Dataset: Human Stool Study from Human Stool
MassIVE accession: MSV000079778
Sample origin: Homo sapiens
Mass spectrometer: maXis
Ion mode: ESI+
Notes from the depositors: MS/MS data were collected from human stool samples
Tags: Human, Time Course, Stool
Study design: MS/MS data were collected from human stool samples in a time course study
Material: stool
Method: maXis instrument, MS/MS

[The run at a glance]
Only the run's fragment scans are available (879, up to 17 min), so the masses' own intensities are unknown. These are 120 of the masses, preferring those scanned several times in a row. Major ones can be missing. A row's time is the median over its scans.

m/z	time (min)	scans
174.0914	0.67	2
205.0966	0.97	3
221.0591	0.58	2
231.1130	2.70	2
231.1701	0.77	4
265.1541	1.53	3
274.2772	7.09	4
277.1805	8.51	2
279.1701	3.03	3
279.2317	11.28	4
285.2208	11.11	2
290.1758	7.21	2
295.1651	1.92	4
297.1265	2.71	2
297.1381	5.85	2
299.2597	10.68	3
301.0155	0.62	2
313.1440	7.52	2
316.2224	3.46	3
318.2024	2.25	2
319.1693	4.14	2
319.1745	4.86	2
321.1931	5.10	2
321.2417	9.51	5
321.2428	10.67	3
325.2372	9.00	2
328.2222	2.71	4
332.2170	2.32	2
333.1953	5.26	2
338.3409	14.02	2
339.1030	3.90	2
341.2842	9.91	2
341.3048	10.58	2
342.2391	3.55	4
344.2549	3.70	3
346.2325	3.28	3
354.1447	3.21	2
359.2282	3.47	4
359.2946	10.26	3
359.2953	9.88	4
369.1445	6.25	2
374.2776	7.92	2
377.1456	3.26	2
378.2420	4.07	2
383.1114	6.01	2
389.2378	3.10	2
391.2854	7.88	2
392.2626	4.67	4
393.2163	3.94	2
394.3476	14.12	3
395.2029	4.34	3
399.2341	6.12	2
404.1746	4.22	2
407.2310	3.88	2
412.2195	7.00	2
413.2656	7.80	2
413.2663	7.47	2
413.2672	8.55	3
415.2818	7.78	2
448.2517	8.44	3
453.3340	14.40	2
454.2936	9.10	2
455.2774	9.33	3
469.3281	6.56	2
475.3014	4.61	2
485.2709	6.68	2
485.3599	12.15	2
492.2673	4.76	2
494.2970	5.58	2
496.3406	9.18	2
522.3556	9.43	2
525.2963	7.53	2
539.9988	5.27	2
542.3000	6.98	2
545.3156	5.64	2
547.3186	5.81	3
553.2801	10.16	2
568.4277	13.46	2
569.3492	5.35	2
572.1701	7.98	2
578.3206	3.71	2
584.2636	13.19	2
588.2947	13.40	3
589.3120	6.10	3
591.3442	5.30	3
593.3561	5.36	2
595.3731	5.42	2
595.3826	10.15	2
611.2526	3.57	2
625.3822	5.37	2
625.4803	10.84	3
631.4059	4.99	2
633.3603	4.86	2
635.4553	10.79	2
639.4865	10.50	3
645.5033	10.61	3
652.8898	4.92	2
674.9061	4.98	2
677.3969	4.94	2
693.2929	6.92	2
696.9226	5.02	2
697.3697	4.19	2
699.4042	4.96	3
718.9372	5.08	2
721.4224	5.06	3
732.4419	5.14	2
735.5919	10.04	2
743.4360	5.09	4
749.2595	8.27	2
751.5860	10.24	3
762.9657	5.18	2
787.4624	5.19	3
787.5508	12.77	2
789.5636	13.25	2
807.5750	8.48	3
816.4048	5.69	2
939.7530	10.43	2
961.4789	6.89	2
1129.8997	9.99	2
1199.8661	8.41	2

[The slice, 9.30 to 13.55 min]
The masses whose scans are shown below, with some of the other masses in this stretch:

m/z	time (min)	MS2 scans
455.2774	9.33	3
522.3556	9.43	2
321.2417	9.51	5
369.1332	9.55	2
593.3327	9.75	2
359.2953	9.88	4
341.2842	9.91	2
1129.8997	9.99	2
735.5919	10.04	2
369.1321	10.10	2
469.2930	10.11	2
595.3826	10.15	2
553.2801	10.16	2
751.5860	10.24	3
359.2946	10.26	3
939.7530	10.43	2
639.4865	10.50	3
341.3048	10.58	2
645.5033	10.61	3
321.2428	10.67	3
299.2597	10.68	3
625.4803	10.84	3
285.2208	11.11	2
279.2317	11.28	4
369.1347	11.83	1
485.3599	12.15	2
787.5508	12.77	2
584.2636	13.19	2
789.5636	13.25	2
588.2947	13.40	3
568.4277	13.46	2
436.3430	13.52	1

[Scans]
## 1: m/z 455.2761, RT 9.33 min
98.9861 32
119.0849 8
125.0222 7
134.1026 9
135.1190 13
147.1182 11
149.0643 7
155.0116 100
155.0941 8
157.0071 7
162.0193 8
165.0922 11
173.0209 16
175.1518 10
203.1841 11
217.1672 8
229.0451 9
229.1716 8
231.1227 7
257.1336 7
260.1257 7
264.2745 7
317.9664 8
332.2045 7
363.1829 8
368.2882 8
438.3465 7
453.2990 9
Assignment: By mass alone: 147.1182 C11H15+.

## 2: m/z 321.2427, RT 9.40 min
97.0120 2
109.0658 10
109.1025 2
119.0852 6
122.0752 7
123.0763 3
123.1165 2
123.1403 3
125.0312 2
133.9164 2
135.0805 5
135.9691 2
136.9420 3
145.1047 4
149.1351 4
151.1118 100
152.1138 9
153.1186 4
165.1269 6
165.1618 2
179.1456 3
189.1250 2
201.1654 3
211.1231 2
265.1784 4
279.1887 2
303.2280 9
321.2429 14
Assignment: Composition C20H33O3+; not identified further. A better scan would help confirm this.
Annotated peaks: m/z 109.0658 C7H9O+; m/z 119.0852 C9H11+; m/z 135.0805 C9H11O+; m/z 151.1118 C10H15O+; m/z 165.1269 C11H17O+; m/z 321.2429 C20H33O3+ (precursor)

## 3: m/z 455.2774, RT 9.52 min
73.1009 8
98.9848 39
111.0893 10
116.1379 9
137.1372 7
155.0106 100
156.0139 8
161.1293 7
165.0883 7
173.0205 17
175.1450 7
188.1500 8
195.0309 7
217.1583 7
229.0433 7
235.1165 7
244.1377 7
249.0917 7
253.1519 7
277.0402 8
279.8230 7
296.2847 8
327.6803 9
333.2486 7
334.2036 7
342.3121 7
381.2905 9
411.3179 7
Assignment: By mass alone: 73.1009 C5H13+.

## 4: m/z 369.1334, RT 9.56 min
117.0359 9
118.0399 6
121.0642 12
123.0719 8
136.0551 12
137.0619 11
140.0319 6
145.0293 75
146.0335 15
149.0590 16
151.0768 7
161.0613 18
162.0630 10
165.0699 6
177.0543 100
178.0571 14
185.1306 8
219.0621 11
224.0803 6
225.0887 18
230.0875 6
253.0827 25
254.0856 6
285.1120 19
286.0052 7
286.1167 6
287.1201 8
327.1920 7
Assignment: Ion C21H21O6+, likely [M+H]+ of C21H20O6; structure open. A better scan would help confirm this.
Annotated peaks: m/z 121.0642 C8H9O+; m/z 145.0293 C9H5O2+; m/z 149.0590 C9H9O2+; m/z 151.0768 C9H11O2+; m/z 161.0613 C10H9O2+; m/z 165.0699 C13H9+; m/z 177.0543 C10H9O3+; m/z 285.1120 C17H17O4+
Chance of each structure for C21H20O6 [M+H]+: COc1cc(C=CC(=O)CC(=O)C=Cc2cccc(O)c2OC)ccc1O 0.12; COc1cc(C=CC(=O)CC(=O)C=Cc2cc(O)ccc2OC)ccc1O 0.12; COc1ccc(C=CC(=O)CC(=O)C=Cc2cccc(O)c2OC)cc1O 0.06; COc1ccc(C=CC(=O)CC(=O)C=Cc2ccc(O)c(OC)c2)cc1O 0.05; COc1cc(C=CC(=O)CC(=O)C=Cc2ccc(O)c(CO)c2)ccc1O 0.04; other 0.61

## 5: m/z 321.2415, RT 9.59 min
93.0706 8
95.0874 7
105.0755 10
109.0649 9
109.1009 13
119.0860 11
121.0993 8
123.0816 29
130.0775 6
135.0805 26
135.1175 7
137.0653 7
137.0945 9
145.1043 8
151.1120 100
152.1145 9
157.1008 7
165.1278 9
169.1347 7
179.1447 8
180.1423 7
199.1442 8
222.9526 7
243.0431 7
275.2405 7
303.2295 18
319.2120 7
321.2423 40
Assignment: Composition C20H33O3+; not identified further.
Annotated peaks: m/z 93.0706 C7H9+; m/z 109.0649 C7H9O+; m/z 109.1009 C8H13+; m/z 119.0860 C9H11+; m/z 123.0816 C8H11O+; m/z 135.0805 C9H11O+; m/z 135.1175 C10H15+; m/z 151.1120 C10H15O+; m/z 157.1008 C12H13+; m/z 165.1278 C11H17O+; m/z 179.1447 C12H19O+; m/z 321.2423 C20H33O3+ (precursor)

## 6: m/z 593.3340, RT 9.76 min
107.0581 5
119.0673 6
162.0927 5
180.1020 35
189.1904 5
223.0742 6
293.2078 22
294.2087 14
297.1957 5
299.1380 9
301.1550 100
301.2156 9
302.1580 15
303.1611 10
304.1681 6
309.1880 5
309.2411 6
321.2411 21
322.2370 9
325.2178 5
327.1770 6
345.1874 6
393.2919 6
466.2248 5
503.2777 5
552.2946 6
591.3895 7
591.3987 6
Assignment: Tentative composition C33H45N4O6+. Class: Tetrapyrroles and derivatives.
Annotated peaks: m/z 162.0927 C10H12NO+; m/z 180.1020 C10H14NO2+; m/z 293.2078 C13H29N2O5+; m/z 294.2087 C17H28NO3+; m/z 297.1957 C19H25N2O+; m/z 301.1550 C17H21N2O3+; m/z 309.1880 C21H25O2+; m/z 325.2178 C22H29O2+; m/z 327.1770 C24H23O+; m/z 345.1874 C24H25O2+; m/z 393.2919 C26H37N2O+; m/z 466.2248 C27H32NO6+

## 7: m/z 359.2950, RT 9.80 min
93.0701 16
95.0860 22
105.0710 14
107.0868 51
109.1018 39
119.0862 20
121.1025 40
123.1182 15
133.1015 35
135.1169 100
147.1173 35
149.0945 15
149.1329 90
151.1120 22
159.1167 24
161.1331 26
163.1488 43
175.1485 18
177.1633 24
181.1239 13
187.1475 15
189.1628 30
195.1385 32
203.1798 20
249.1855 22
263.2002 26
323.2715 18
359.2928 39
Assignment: C24H40O3, seen as [M+H-H2O]+. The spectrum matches Lithocholic acid, CC(CCC(=O)O)C1CCC2C3CCC4CC(O)CCC4(C)C3CCC12C (MSI level 2). Belongs to Lipids and lipid-like molecules > Steroids and steroid derivatives.
Annotated peaks: m/z 95.0860 C7H11+; m/z 105.0710 C8H9+; m/z 107.0868 C8H11+; m/z 109.1018 C8H13+; m/z 119.0862 C9H11+; m/z 121.1025 C9H13+; m/z 123.1182 C9H15+; m/z 133.1015 C10H13+; m/z 135.1169 C10H15+; m/z 147.1173 C11H15+; m/z 149.1329 C11H17+; m/z 151.1120 C10H15O+; m/z 159.1167 C12H15+; m/z 161.1331 C12H17+; m/z 163.1488 C12H19+; m/z 175.1485 C13H19+; m/z 177.1633 C13H21+; m/z 181.1239 C11H17O2+; m/z 187.1475 C14H19+; m/z 195.1385 C12H19O2+; m/z 203.1798 C15H23+; m/z 249.1855 C16H25O2+; m/z 263.2002 C17H27O2+; m/z 359.2928 C24H39O2+ (precursor)

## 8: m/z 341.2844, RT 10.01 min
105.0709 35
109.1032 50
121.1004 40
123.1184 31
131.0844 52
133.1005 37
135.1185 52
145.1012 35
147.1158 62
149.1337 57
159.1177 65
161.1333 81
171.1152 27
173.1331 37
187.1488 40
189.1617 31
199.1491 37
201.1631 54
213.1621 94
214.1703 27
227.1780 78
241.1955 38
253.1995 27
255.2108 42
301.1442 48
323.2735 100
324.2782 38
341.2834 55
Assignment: This mass peaks at the same time as that of scan 7, and the two masses fit one molecule, C24H40O3, as [M+H-H2O]+ there and [M+H-2H2O]+ here. The ion is then C24H37O+.

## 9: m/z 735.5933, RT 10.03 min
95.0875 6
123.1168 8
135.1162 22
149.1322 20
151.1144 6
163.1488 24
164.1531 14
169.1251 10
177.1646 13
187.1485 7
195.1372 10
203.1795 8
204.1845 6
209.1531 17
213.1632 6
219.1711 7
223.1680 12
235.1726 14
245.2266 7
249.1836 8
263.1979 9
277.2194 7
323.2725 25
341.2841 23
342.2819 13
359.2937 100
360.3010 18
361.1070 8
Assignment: [M+H]+ of C48H78O5; a weak lead is CC(CCC(=O)OC1CCC2(C)C(CCC3C2CCC2(C)C(C(C)CCC(=O)O)CCC32)C1)C1CCC2C3CCC4CC(O)CCC4(C)C3CCC12C or something close to it.
Annotated peaks: m/z 123.1168 C9H15+; m/z 135.1162 C10H15+; m/z 149.1322 C11H17+; m/z 163.1488 C12H19+; m/z 177.1646 C13H21+; m/z 187.1485 C14H19+; m/z 195.1372 C12H19O2+; m/z 203.1795 C15H23+; m/z 209.1531 C13H21O2+; m/z 213.1632 C16H21+; m/z 245.2266 C18H29+; m/z 323.2725 C24H35+; m/z 341.2841 C24H37O+; m/z 359.2937 C24H39O2+; m/z 360.3010 C24H40O2+•
Chance of each structure for C48H78O5 [M+H]+: CC(CCC(=O)OC1CCC2(C)C(CCC3C2CCC2(C)C(C(C)CCC(=O)O)CCC32)C1)C1CCC2C3CCC4CC(O)CCC4(C)C3CCC12C 0.25; CC(CCC(=O)OC(=O)CCC(C)C1CCC2C3CCC4CC(O)CCC4(C)C3CCC12C)C1CCC2C3CCC4CC(O)CCC4(C)C3CCC12C 0.04; other 0.71

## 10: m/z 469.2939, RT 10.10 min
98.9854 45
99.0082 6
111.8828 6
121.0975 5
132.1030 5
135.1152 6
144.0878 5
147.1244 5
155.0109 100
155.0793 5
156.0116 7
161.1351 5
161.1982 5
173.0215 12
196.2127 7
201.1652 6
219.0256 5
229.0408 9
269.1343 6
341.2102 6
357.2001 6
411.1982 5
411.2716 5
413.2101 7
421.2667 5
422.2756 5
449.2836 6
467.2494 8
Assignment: Tentatively the lipid LPG O-16:1 (C22H45O8P, [M+H]+). A better scan would help confirm this.
Annotated peaks: m/z 98.9854 H4O4P+; m/z 99.0082 C4H3O3+; m/z 155.0109 C3H8O5P+; m/z 173.0215 C3H10O6P+; m/z 201.1652 C15H21+; m/z 219.0256 C4H12O8P+; m/z 341.2102 C15H34O6P+

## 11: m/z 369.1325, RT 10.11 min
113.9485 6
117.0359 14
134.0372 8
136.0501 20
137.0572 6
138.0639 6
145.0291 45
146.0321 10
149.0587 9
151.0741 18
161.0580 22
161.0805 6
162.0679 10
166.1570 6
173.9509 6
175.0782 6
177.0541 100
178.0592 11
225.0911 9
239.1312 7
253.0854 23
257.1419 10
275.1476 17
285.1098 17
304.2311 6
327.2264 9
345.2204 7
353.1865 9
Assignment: Ion C21H21O6+, likely [M+H]+ of C21H20O6; structure open. A better scan would help confirm this.
Annotated peaks: m/z 145.0291 C9H5O2+; m/z 161.0805 C7H13O4+; m/z 162.0679 C10H10O2+•; m/z 177.0541 C10H9O3+; m/z 225.0911 C15H13O2+; m/z 253.0854 C16H13O3+

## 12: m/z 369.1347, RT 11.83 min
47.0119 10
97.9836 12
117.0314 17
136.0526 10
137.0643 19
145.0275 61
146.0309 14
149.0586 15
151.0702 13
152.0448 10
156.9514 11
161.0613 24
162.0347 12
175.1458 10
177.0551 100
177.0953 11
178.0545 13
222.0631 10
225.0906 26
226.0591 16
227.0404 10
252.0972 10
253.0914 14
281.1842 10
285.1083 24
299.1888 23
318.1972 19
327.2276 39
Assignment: Ion C21H21O6+, likely [M+H]+ of C21H20O6; structure open. Much of the strong signal is not assigned to this ion.

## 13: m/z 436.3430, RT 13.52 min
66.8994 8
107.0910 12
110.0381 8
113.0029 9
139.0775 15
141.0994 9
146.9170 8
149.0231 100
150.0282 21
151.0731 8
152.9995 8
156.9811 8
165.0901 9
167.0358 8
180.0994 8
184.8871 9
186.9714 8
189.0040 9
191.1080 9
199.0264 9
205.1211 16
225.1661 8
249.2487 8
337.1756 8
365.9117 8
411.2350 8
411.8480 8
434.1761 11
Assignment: Composition C26H46NO4+; not identified further. Class: Benzene and substituted derivatives.
Annotated peaks: m/z 149.0231 C8H5O3+; m/z 191.1080 C12H15O2+
Chance of each structure for C26H42O4 [M+NH4]+: Dinonyl phthalate, CCCCCCCCCOC(=O)c1ccccc1C(=O)OCCCCCCCCC 0.15; Octyl decyl phthalate, CCCCCCCCCCOC(=O)c1ccccc1C(=O)OCCCCCCCC 0.08; 2-octadecoxycarbonylbenzoic acid, CCCCCCCCCCCCCCCCCCOC(=O)c1ccccc1C(=O)O 0.07; bis(2-ethylheptyl) benzene-1,2-dicarboxylate, CCCCCC(CC)COC(=O)c1ccccc1C(=O)OCC(CC)CCCCC 0.06; 2-O-(8-methylnonyl) 1-O-octyl benzene-1,2-dicarboxylate, CCCCCCCCOC(=O)c1ccccc1C(=O)OCCCCCCCC(C)C 0.04; other 0.60

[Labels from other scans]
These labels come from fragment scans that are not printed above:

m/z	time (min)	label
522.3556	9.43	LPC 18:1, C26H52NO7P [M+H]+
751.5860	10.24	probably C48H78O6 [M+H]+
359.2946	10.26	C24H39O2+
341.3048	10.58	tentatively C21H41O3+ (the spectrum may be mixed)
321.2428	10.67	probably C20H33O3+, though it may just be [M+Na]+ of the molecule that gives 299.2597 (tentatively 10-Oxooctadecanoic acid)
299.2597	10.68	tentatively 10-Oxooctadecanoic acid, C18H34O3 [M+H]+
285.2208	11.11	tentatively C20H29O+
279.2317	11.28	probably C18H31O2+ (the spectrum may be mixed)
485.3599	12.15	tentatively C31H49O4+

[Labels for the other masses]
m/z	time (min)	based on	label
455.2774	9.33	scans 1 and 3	unknown
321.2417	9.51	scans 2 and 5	probably C20H33O3+
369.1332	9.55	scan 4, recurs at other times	probably C21H20O6 [M+H]+ (perhaps background, or a peak's tail)
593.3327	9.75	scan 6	tentatively C33H45N4O6+
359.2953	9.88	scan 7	putatively Lithocholic acid, C24H40O3 [M+H-H2O]+
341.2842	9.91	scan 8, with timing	probably [M+H-2H2O]+ of the molecule that gives 359.2953 (putatively Lithocholic acid)
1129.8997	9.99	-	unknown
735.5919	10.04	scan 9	tentatively CC(CCC(=O)OC1CCC2(C)C(CCC3C2CCC2(C)C(C(C)CCC(=O)O)CCC32)C1)C1CCC2C3CCC4CC(O)CCC4(C)C3CCC12C or an isomer, C48H78O5 [M+H]+
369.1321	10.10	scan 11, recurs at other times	probably C21H20O6 [M+H]+ (perhaps background, or a peak's tail)
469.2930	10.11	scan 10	tentatively LPG O-16:1, C22H45O8P [M+H]+
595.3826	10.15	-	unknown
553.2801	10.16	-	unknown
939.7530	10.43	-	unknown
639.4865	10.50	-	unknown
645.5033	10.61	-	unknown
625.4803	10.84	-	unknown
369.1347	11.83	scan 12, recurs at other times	probably C21H20O6 [M+H]+ (the spectrum may be mixed) (perhaps background, or a peak's tail)
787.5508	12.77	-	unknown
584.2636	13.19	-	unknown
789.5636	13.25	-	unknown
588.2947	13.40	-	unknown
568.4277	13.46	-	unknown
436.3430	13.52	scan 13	C26H46NO4+

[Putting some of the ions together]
- At 9.88 min, 2 masses probably come from one molecule, putatively Lithocholic acid (C24H40O3): 359.2953 [M+H-H2O]+ and 341.2842 [M+H-2H2O]+.